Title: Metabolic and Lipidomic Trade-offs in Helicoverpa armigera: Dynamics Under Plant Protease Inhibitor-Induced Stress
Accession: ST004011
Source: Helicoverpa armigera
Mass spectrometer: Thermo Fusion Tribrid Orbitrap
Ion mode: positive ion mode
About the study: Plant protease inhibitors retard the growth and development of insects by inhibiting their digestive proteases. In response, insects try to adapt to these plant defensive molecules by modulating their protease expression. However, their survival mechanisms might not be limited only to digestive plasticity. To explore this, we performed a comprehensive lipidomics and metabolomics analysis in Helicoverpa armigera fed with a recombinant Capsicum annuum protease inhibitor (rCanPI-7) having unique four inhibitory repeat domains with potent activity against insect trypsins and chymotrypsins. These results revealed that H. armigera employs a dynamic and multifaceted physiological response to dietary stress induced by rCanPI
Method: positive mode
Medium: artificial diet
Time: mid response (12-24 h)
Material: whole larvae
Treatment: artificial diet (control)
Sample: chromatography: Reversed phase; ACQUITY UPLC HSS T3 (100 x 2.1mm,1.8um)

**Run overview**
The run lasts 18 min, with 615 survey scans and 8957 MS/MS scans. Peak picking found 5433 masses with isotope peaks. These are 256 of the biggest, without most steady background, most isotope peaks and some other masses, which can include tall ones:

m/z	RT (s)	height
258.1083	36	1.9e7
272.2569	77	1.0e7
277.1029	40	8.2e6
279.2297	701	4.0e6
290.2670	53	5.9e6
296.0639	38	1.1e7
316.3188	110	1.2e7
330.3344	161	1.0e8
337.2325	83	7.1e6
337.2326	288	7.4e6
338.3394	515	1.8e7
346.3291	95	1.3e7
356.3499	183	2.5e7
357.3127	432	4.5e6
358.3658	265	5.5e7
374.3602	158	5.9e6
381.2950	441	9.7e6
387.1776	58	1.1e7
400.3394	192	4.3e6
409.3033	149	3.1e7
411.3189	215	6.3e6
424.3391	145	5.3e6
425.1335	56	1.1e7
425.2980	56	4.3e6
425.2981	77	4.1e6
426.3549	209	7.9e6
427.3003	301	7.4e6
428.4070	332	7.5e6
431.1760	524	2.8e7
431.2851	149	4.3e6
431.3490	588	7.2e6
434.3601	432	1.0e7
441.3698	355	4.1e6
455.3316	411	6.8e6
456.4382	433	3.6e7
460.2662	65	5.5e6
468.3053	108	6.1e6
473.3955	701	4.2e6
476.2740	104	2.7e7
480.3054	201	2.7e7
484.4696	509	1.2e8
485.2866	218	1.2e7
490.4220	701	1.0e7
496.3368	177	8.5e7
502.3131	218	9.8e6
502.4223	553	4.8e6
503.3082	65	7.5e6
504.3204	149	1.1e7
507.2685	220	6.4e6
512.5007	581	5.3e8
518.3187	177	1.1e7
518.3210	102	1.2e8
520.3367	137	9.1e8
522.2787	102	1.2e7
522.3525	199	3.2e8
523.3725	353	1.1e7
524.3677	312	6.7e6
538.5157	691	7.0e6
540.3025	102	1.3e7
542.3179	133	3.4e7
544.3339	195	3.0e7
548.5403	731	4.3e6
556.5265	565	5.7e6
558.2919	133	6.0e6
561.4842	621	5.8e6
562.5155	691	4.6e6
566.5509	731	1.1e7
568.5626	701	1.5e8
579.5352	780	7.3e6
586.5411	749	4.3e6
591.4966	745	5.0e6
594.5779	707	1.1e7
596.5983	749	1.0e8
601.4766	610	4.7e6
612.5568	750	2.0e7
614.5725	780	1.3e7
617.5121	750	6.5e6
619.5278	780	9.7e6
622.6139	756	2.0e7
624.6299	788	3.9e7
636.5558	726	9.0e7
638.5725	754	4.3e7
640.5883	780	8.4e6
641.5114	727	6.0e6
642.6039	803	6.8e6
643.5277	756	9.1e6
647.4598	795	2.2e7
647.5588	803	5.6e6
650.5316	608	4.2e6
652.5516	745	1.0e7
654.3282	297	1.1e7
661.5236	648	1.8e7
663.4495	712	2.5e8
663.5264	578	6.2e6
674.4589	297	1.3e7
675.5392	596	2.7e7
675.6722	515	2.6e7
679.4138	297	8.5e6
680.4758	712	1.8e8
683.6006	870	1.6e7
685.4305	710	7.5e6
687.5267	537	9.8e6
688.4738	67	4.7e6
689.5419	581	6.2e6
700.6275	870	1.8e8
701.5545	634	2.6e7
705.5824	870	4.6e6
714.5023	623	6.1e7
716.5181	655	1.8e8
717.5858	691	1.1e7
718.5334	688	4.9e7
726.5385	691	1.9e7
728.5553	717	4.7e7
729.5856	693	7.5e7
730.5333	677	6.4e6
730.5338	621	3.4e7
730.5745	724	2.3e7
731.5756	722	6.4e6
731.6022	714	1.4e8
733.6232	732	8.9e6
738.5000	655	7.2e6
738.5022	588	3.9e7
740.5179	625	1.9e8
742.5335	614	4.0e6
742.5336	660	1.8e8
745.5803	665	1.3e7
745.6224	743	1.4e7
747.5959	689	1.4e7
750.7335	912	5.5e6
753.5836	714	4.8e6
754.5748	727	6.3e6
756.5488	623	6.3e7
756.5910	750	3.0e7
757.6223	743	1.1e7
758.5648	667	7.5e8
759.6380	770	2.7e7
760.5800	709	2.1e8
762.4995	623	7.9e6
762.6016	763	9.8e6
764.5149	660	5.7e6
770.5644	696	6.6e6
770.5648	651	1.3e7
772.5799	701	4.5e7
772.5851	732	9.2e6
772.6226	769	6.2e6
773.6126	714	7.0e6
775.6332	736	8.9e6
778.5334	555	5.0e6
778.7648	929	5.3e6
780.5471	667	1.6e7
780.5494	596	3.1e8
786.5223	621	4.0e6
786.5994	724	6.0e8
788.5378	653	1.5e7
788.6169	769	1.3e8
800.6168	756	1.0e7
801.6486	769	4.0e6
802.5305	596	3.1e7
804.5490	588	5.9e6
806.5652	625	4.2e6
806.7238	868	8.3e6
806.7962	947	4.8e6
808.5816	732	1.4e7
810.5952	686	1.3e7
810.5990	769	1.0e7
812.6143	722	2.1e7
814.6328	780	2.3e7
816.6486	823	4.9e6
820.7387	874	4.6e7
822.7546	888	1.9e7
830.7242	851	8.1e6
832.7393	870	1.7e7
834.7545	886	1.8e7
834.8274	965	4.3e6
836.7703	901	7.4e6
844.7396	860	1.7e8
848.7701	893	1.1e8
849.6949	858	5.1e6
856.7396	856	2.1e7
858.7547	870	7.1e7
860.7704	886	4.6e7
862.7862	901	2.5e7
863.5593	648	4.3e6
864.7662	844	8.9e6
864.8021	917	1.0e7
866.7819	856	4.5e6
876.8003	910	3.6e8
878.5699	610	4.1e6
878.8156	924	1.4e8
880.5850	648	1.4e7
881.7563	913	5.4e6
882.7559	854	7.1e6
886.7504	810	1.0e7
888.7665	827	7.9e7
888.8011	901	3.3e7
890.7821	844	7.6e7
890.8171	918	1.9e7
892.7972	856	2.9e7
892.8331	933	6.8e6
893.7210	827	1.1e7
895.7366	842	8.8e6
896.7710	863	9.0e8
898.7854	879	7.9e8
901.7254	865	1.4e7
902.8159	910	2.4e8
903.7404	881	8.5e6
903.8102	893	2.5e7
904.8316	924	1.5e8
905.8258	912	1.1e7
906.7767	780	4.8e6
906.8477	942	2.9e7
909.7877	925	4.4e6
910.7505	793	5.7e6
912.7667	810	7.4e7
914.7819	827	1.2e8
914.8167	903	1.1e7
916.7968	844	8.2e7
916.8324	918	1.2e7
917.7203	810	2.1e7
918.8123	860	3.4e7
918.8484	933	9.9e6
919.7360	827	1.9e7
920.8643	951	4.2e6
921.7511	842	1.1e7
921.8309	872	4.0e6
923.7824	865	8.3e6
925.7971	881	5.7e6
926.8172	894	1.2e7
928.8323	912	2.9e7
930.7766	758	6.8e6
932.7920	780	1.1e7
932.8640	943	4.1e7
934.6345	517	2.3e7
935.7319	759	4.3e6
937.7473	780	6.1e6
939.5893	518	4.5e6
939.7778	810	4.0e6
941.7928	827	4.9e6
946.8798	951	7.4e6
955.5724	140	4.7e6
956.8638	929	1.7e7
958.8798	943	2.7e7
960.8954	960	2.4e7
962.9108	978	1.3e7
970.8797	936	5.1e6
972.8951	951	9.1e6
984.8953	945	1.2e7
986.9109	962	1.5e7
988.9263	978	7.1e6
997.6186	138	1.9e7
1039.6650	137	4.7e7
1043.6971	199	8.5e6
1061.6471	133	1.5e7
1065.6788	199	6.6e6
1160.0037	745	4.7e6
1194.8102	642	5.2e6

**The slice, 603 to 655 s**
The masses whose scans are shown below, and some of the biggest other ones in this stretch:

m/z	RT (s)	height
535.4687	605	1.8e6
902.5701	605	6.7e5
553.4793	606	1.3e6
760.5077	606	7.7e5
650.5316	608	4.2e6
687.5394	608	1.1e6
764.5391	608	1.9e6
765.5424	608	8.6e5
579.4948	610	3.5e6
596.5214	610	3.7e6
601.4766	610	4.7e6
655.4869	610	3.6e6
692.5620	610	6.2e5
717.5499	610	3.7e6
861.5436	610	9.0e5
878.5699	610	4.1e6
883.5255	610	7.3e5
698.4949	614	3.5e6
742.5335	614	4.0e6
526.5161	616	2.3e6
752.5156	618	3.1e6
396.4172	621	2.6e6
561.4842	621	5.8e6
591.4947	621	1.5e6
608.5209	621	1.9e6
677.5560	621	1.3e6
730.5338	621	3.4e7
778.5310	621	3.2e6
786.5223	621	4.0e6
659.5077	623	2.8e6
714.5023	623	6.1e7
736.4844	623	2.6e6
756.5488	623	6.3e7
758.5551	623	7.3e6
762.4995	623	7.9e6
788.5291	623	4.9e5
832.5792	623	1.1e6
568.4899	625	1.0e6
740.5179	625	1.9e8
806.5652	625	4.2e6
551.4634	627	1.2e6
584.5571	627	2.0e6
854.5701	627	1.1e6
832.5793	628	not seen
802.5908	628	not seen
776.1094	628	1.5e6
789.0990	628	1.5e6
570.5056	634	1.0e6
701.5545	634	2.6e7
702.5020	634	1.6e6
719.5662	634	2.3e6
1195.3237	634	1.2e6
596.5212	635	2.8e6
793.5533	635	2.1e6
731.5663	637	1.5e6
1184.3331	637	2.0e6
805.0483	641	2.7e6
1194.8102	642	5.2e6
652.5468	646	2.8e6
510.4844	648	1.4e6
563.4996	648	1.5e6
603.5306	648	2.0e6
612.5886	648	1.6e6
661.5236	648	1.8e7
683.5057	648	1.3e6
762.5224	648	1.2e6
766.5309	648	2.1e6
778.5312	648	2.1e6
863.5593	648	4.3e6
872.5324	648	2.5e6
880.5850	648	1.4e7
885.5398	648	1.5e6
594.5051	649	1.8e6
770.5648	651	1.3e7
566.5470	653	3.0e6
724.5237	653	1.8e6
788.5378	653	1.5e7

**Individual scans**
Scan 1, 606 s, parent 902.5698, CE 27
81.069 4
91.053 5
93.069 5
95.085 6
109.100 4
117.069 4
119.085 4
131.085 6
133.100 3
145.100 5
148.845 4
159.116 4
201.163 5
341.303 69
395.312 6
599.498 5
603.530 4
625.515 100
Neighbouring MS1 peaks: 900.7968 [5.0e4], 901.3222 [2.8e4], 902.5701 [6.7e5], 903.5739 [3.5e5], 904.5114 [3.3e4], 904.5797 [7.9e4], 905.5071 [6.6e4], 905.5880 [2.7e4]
PI 38:5, C47H81O13P, [M+NH4]+; phosphatidylinositol by its class-specific fragments. Sum composition; the individual chains are not resolved.
Annotated peaks: 81.069 C6H9+; 91.053 C7H7+; 93.069 C7H9+; 95.085 C7H11+; 109.100 C8H13+; 119.085 C9H11+; 131.085 C10H11+; 145.100 C11H13+; 159.116 C12H15+; 201.163 C15H21+; 341.303 C21H41O3+; 395.312 C24H43O4+

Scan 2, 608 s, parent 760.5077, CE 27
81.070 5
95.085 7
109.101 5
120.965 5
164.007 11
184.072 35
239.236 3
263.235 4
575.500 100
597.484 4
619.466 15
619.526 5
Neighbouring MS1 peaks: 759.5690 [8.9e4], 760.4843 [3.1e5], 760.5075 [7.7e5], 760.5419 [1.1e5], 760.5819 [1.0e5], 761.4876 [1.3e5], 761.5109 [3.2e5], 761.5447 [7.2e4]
Fragments are those of a phosphatidylserine. Mass fits PS 34:2, C40H74NO10P, as [M+H]+.
Annotated peaks: 81.070 C6H9+; 95.085 C7H11+; 109.101 C8H13+; 263.235 C18H31O+; 575.500 C37H67O4+; 619.466 C34H68O7P+; 619.526 C39H71O5+

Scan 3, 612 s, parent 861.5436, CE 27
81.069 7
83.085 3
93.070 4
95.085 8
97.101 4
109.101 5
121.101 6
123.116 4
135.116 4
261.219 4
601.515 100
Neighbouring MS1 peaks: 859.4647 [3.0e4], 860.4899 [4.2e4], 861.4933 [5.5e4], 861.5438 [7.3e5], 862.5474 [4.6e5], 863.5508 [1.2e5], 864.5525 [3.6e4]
Likely formula C45H81O13P ([M+H]+, ion C45H82O13P+). (p = 0.97). Likely class: Glycerophospholipids.
Annotated peaks: 81.069 C6H9+; 95.085 C7H11+; 109.101 C8H13+; 121.101 C9H13+; 601.515 C39H69O4+

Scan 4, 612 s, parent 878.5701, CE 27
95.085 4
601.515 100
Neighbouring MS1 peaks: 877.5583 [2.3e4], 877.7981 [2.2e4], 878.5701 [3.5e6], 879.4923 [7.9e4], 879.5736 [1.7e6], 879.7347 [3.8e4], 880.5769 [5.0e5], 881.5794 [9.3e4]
Appears at about the same time as scan 3, and together they fit one molecule, C45H81O13P, as [M+H]+ there and [M+NH4]+ here. phosphatidylinositol; PI 36:3; C45H81O13P; [M+NH4]+.
Annotated peaks: 601.515 C39H69O4+

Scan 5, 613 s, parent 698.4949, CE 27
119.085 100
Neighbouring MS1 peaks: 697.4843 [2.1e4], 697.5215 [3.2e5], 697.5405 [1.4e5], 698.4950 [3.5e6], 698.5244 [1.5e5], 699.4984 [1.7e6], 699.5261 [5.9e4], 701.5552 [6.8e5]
Likely formula C42H64O7 ([M+NH4]+, ion C42H68NO7+). (p = 0.70).
Chance of each structure for C42H64O7 [M+NH4]+: CCCCCCCCCCCCCCCCCC(=O)OCC(O)C1OC(c2ccc(C)c(C)c2)OC2COC(c3ccc(C)c(C)c3)OC21 33%; something else 67%
Annotated peaks: 119.085 C9H11+

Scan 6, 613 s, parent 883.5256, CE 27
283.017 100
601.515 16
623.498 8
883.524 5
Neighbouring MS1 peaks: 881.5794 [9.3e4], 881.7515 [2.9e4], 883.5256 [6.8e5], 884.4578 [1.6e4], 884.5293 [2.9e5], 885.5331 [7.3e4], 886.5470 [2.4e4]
Elutes with scan 4, and the two masses fit one molecule, C45H81O13P, as [M+NH4]+ there and [M+Na]+ here. So this ion is probably C45H81NaO13P+.

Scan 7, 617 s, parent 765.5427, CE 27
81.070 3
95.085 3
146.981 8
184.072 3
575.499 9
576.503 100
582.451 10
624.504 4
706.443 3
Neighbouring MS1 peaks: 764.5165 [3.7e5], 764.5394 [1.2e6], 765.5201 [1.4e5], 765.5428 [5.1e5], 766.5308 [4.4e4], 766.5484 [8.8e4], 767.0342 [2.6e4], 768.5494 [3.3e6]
Ion formula C40H79NO10P+; adduct and structure open. (p = 0.94) Likely class: Glycerophospholipids. What was isolated is the M+1 isotope of that ion.

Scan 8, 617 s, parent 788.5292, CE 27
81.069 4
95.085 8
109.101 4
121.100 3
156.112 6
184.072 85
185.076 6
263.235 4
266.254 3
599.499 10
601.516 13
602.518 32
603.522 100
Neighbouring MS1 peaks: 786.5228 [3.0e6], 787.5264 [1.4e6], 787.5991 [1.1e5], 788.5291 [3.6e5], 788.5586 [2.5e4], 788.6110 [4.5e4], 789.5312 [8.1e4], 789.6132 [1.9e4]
Likely the lipid PS 36:3 (C42H76NO10P, [M+H]+). What was isolated is the M+2 isotope of that ion. (p = 0.73)

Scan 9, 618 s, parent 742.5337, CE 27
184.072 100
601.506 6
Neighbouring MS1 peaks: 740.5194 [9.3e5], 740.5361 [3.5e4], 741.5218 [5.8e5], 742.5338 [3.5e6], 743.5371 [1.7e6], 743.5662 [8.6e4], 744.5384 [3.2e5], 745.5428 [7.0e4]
[M+H]+ of PE 36:3, C41H76NO8P. (p = 0.99).
Annotated peaks: 184.072 C5H15NO4P+

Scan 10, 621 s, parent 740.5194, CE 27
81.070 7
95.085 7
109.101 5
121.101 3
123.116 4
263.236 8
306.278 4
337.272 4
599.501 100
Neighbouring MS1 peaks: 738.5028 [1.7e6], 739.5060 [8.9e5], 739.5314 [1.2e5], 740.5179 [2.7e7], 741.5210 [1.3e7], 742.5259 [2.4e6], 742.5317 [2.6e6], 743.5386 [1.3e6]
phosphatidylethanolamine; PE 36:4; C41H74NO8P; [M+H]+.
Annotated peaks: 81.070 C6H9+; 95.085 C7H11+; 109.101 C8H13+; 123.116 C9H15+; 263.236 C18H31O+; 599.501 C39H67O4+

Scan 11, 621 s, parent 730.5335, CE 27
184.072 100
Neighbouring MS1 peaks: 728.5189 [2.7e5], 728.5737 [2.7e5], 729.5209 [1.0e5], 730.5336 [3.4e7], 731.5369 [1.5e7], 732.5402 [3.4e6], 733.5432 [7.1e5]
Ion formula C40H77NO8P+; adduct and structure open. (p = 1.00). Likely class: Glycerophospholipids.
Annotated peaks: 184.072 C5H15NO4P+

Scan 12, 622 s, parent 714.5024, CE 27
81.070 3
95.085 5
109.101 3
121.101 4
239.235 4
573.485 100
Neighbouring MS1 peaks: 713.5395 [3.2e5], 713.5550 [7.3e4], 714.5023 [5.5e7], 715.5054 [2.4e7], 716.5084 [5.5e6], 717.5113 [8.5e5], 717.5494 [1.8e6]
PE 34:3, C39H72NO8P, [M+H]+; phosphatidylethanolamine by its class-specific fragments.
Annotated peaks: 95.085 C7H11+; 573.485 C37H65O4+

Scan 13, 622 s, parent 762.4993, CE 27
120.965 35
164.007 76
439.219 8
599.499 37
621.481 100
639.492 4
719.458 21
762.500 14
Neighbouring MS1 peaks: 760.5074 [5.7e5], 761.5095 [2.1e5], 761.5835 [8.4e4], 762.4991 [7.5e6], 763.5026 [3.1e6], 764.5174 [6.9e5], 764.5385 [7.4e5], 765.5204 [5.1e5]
Comes out with scan 10, and together they fit one molecule, C41H74NO8P, as [M+H]+ there and [M+Na]+ here. So this ion is probably C41H74NNaO8P+.
Annotated peaks: 164.007 C2H8NNaO4P+; 621.481 C39H66NaO4+; 719.458 C39H69NaO8P+ loss of C2H5N; 762.500 C41H74NNaO8P+ precursor

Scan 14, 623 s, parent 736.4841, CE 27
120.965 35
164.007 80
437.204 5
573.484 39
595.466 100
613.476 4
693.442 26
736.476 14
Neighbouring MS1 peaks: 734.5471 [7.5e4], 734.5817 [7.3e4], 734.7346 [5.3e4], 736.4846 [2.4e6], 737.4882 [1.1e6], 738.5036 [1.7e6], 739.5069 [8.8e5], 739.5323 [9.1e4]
Comes out with scan 12, and the two masses fit one molecule, C39H72NO8P, as [M+H]+ there and [M+Na]+ here. The ion is then C39H72NNaO8P+.
Annotated peaks: 164.007 C2H8NNaO4P+; 437.204 C21H35NaO6P+; 595.466 C37H64NaO4+; 693.442 C37H67NaO8P+ loss of C2H5N

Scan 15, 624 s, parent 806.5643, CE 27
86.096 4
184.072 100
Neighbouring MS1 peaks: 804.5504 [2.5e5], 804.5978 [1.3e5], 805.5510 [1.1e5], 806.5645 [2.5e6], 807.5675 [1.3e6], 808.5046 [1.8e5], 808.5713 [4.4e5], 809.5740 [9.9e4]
[M+H]+ of PC 38:6, C46H80NO8P. (p = 0.96).
Annotated peaks: 184.072 C5H15NO4P+

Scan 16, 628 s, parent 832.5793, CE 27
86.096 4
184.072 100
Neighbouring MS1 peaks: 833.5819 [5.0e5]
Tentative composition C44H83NO11P+. (p = 0.72). Likely class: Glycerophospholipids.
Annotated peaks: 184.072 C5H15NO4P+

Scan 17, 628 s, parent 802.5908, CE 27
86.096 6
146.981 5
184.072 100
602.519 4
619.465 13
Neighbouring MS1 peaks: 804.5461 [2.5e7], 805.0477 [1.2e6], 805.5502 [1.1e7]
[M+H]+ of PC 36:2;O, C44H84NO9P. (p = 0.90).
Annotated peaks: 86.096 C5H12N+; 184.072 C5H15NO4P+; 602.519 C35H73NO4P+; 619.465 C34H68O7P+

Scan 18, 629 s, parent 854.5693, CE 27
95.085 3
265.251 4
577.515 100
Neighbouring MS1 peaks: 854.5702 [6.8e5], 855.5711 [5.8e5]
Fragments are those of a phosphatidylinositol. Mass fits PI 34:1, C43H81O13P, as [M+NH4]+. Only the total of carbons and double bonds is known.
Annotated peaks: 265.251 C18H33O+; 577.515 C37H69O4+

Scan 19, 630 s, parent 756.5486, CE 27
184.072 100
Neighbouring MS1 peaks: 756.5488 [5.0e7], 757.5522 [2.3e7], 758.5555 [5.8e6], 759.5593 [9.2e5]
Likely formula C42H78NO8P ([M+H]+, ion C42H79NO8P+). (p = 0.93). Likely class: Glycerophospholipids.
Annotated peaks: 184.072 C5H15NO4P+

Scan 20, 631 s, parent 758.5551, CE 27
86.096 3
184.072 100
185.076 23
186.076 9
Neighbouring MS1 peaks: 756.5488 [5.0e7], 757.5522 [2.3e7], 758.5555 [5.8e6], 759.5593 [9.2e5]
Ranked ion formulas (unconfirmed): C43H77NNaO8+ 0.16.

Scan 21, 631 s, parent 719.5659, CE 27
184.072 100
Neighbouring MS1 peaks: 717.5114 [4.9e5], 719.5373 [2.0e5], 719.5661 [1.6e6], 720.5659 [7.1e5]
Likely formula C39H79N2O7P ([M+H]+, ion C39H80N2O7P+). (p = 0.91).
Annotated peaks: 184.072 C5H15NO4P+

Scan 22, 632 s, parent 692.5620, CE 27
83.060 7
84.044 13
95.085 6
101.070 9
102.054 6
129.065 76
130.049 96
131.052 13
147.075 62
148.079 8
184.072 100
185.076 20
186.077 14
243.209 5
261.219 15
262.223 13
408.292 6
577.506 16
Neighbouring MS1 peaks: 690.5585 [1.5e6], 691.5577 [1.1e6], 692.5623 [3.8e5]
ether phosphatidylcholine; PC O-30:0; C38H78NO7P; [M+H]+. Sum composition; the individual chains are not resolved.
Annotated peaks: 84.044 C4H6NO+; 95.085 C7H11+; 102.054 C4H8NO2+; 130.049 C5H8NO3+; 184.072 C5H15NO4P+; 243.209 C18H27+; 261.219 C18H29O+

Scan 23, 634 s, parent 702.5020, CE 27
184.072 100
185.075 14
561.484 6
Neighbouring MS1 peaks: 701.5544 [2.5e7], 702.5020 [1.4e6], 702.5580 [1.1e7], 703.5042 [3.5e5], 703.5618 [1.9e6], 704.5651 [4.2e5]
Ion formula C38H73NO8P+; adduct and structure open. (p = 0.99).
Annotated peaks: 184.072 C5H15NO4P+; 561.484 C36H65O4+

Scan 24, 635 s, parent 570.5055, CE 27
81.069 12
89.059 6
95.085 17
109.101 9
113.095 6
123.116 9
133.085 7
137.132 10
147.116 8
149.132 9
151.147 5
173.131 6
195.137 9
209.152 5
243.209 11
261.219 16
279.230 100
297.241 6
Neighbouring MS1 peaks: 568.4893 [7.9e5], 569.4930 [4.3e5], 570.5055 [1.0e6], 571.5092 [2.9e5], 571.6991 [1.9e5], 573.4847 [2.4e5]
Likely formula C34H64O5 ([M+NH4]+, ion C34H68NO5+). (p = 0.96).
Annotated peaks: 81.069 C6H9+; 95.085 C7H11+; 109.101 C8H13+; 113.095 C7H13O+; 123.116 C9H15+; 137.132 C10H17+; 147.116 C11H15+; 149.132 C11H17+; 151.147 C11H19+; 173.131 C13H17+; 195.137 C12H19O2+; 209.152 C13H21O2+; 243.209 C18H27+; 261.219 C18H29O+; 279.230 C18H31O2+; 297.241 C18H33O3+

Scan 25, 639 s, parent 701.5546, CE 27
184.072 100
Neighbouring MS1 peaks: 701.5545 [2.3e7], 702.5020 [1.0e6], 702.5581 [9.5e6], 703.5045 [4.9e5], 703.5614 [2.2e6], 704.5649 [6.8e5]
Likely formula C39H77N2O6P ([M+H]+, ion C39H78N2O6P+). (p = 1.00). Likely class: Sphingolipids.
Annotated peaks: 184.072 C5H15NO4P+

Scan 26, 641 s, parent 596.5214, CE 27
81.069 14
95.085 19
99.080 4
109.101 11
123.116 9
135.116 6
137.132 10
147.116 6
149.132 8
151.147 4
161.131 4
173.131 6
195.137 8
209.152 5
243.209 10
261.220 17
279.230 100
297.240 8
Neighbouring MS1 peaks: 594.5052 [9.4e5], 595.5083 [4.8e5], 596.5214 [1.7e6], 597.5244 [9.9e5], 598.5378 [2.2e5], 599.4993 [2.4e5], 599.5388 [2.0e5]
Likely formula C36H66O5 ([M+NH4]+, ion C36H70NO5+). (p = 0.95).
Chance of each structure for C36H66O5 [M+NH4]+: CCCCCCC(O)CC=CCCCCCCCC(=O)OC(CC=CCCCCCCCC(=O)O)CCCCCC 8%; CCCCCCC(O)CC=CCCCCCCCC(=O)OC(=O)CCCCCCCC=CCC(O)CCCCCC 3%; something else 89%
Annotated peaks: 81.069 C6H9+; 95.085 C7H11+; 99.080 C6H11O+; 109.101 C8H13+; 123.116 C9H15+; 135.116 C10H15+; 137.132 C10H17+; 147.116 C11H15+; 149.132 C11H17+; 151.147 C11H19+; 161.131 C12H17+; 173.131 C13H17+; 195.137 C12H19O2+; 209.152 C13H21O2+; 243.209 C18H27+; 261.220 C18H29O+; 279.230 C18H31O2+; 297.240 C18H33O3+

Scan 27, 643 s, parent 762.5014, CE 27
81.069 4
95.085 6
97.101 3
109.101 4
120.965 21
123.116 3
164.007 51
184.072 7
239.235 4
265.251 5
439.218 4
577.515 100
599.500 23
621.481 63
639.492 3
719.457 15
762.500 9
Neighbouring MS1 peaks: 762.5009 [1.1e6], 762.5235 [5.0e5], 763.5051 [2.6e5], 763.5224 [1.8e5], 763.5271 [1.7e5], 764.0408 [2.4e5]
This mass peaks at the same time as that of scan 10, and together they fit one molecule, C41H74NO8P, as [M+H]+ there and [M+Na]+ here. The ion is then C41H74NNaO8P+.
Annotated peaks: 95.085 C7H11+; 109.101 C8H13+; 164.007 C2H8NNaO4P+; 621.481 C39H66NaO4+; 719.457 C39H69NaO8P+ loss of C2H5N; 762.500 C41H74NNaO8P+ precursor

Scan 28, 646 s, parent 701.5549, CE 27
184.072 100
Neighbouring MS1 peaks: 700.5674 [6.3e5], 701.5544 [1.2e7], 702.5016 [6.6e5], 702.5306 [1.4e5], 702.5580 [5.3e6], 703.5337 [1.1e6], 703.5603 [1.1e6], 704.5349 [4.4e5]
Likely formula C39H77N2O6P ([M+H]+, ion C39H78N2O6P+). (p = 1.00).
Annotated peaks: 184.072 C5H15NO4P+

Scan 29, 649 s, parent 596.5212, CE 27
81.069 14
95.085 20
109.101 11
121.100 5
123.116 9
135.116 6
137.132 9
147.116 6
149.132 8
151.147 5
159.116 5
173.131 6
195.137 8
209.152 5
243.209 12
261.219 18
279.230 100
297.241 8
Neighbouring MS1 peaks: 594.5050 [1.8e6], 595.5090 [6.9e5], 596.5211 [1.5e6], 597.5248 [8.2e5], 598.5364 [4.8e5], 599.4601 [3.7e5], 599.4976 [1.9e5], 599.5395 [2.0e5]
Likely formula C36H66O5 ([M+NH4]+, ion C36H70NO5+). (p = 0.95). Likely class: Fatty Acyls.
Chance of each structure for C36H66O5 [M+NH4]+: CCCCCCC(O)CC=CCCCCCCCC(=O)OC(CC=CCCCCCCCC(=O)O)CCCCCC 8%; CCCCCCC(O)CC=CCCCCCCCC(=O)OC(=O)CCCCCCCC=CCC(O)CCCCCC 3%; something else 89%
Annotated peaks: 81.069 C6H9+; 95.085 C7H11+; 109.101 C8H13+; 121.100 C9H13+; 123.116 C9H15+; 135.116 C10H15+; 137.132 C10H17+; 147.116 C11H15+; 149.132 C11H17+; 151.147 C11H19+; 159.116 C12H15+; 173.131 C13H17+; 195.137 C12H19O2+; 209.152 C13H21O2+; 243.209 C18H27+; 261.219 C18H29O+; 279.230 C18H31O2+; 297.241 C18H33O3+

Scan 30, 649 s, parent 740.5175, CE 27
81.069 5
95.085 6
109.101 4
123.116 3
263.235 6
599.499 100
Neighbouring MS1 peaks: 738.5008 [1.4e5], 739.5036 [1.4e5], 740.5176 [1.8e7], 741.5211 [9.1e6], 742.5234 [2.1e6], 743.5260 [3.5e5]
Fragments are those of a phosphatidylethanolamine. Mass fits PE 36:4, C41H74NO8P, as [M+H]+.
Annotated peaks: 81.069 C6H9+; 95.085 C7H11+; 263.235 C18H31O+; 599.499 C39H67O4+

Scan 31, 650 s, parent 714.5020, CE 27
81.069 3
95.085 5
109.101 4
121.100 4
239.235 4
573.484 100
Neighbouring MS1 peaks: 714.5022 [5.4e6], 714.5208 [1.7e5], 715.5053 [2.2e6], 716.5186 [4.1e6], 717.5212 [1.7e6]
[M+H]+ of PE 34:3, C39H72NO8P (rule-based lipid annotation).
Annotated peaks: 95.085 C7H11+; 573.484 C37H65O4+

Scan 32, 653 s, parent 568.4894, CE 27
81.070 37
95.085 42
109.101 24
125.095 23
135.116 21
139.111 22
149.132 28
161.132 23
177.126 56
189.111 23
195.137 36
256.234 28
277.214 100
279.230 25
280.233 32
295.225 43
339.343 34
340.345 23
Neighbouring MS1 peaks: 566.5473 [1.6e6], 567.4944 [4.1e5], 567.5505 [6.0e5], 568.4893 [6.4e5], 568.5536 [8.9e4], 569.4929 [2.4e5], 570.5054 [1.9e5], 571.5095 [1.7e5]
Tentative composition C34H66NO5+. (p = 0.54).
Annotated peaks: 81.070 C6H9+; 95.085 C7H11+; 109.101 C8H13+; 125.095 C8H13O+; 135.116 C10H15+; 139.111 C9H15O+; 149.132 C11H17+; 161.132 C12H17+; 177.126 C12H17O+; 189.111 C9H17O4+; 195.137 C12H19O2+; 277.214 C18H29O2+; 279.230 C18H31O2+; 295.225 C18H31O3+

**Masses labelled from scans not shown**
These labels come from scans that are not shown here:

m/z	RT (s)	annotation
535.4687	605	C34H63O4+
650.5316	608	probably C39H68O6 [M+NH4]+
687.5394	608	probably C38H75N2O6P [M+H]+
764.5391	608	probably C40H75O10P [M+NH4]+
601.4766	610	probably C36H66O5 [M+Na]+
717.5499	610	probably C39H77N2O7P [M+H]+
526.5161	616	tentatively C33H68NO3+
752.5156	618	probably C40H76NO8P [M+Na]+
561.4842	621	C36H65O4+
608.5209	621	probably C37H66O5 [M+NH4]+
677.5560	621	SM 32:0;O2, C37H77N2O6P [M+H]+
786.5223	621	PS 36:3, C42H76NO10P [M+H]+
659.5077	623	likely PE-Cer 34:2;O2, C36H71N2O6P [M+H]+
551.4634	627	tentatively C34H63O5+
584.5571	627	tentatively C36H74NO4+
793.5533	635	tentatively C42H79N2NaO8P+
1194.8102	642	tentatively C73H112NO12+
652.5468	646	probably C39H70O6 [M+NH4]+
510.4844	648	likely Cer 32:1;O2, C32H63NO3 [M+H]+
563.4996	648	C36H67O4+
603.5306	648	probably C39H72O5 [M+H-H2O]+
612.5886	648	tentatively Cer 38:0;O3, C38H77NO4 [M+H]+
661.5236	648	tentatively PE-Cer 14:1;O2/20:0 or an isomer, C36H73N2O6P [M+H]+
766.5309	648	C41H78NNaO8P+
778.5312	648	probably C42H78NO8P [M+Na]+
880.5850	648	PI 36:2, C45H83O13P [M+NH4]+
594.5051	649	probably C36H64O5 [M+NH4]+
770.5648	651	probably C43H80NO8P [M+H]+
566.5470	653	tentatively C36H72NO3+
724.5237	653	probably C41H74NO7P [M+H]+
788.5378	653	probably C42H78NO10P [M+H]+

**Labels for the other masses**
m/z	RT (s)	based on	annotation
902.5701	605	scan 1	PI 38:5, C47H81O13P [M+NH4]+
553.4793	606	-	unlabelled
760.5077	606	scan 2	PS 34:2, C40H74NO10P [M+H]+
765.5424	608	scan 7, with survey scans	probably an isotope peak of 764.5391
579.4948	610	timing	probably [M+H]+ of the molecule that gives 601.4766 (C36H66O5)
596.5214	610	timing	probably [M+NH4]+ of the molecule that gives 601.4766 (C36H66O5)
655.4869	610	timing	probably [M+Na]+ of the molecule that gives 650.5316 (C39H68O6)
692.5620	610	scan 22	PC O-30:0, C38H78NO7P [M+H]+
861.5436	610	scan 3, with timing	probably [M+H]+ of the molecule that gives 878.5699 (PI 36:3)
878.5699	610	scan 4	PI 36:3, C45H81O13P [M+NH4]+
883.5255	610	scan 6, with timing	probably [M+Na]+ of the molecule that gives 878.5699 (PI 36:3)
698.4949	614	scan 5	probably C42H64O7 [M+NH4]+
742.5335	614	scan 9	PE 36:3, C41H76NO8P [M+H]+
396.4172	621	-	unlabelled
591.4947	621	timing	probably [M+H]+ of the molecule that gives 608.5209 (C37H66O5)
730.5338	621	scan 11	C40H77NO8P+
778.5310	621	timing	probably [M+Na]+ of the molecule that gives 756.5488 (C42H78NO8P)
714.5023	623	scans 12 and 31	PE 34:3, C39H72NO8P [M+H]+
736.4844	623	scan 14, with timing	probably [M+Na]+ of the molecule that gives 714.5023 (PE 34:3)
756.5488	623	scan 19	probably C42H78NO8P [M+H]+
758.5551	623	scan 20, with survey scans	probably an isotope peak of 756.5488
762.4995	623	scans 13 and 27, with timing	probably [M+Na]+ of the molecule that gives 740.5179 (PE 36:4)
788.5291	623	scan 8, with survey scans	probably an isotope peak of 786.5223
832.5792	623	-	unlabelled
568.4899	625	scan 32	tentatively C34H66NO5+
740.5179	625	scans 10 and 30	PE 36:4, C41H74NO8P [M+H]+
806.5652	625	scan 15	PC 38:6, C46H80NO8P [M+H]+
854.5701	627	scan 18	PI 34:1, C43H81O13P [M+NH4]+
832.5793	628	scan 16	tentatively C44H83NO11P+ (not in the survey scan, so doubtful)
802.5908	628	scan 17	PC 36:2;O, C44H84NO9P [M+H]+ (not in the survey scan, so doubtful)
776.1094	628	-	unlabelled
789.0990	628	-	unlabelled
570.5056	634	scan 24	probably C34H64O5 [M+NH4]+
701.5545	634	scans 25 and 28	probably C39H77N2O6P [M+H]+
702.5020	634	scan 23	C38H73NO8P+
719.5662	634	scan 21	probably C39H79N2O7P [M+H]+
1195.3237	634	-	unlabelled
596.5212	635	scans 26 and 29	probably C36H66O5 [M+NH4]+
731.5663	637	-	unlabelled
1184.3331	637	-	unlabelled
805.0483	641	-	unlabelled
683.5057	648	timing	probably [M+Na]+ of the molecule that gives 661.5236 (tentatively PE-Cer 14:1;O2/20:0 or an isomer)
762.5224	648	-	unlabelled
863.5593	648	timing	probably [M+H]+ of the molecule that gives 880.5850 (PI 36:2)
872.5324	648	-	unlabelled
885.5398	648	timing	probably [M+Na]+ of the molecule that gives 880.5850 (PI 36:2)

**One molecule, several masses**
- At 608 s, 2 masses probably come from one molecule, C39H68O6: 650.5316 [M+NH4]+ and 655.4869 [M+Na]+.
- At 610 s, 3 masses probably come from one molecule, PI 36:3 (C45H81O13P): 878.5699 [M+NH4]+, 861.5436 [M+H]+ and 883.5255 [M+Na]+.
- At 610 s, 3 masses probably come from one molecule, C36H66O5: 601.4766 [M+Na]+, 579.4948 [M+H]+ and 596.5214 [M+NH4]+.
- At 621 s, 2 masses probably come from one molecule, C37H66O5: 608.5209 [M+NH4]+ and 591.4947 [M+H]+.
- At 623 s, 2 masses probably come from one molecule, PE 34:3 (C39H72NO8P): 714.5023 [M+H]+ and 736.4844 [M+Na]+.
- At 623 s, 2 masses probably come from one molecule, C42H78NO8P: 756.5488 [M+H]+ and 778.5310 [M+Na]+.
- At 625 s, 2 masses probably come from one molecule, PE 36:4 (C41H74NO8P): 740.5179 [M+H]+ and 762.4995 [M+Na]+.
- At 648 s, 3 masses probably come from one molecule, PI 36:2 (C45H83O13P): 880.5850 [M+NH4]+, 863.5593 [M+H]+ and 885.5398 [M+Na]+.
- At 648 s, 2 masses probably come from one molecule, tentatively PE-Cer 14:1;O2/20:0 or an isomer (C36H73N2O6P): 661.5236 [M+H]+ and 683.5057 [M+Na]+.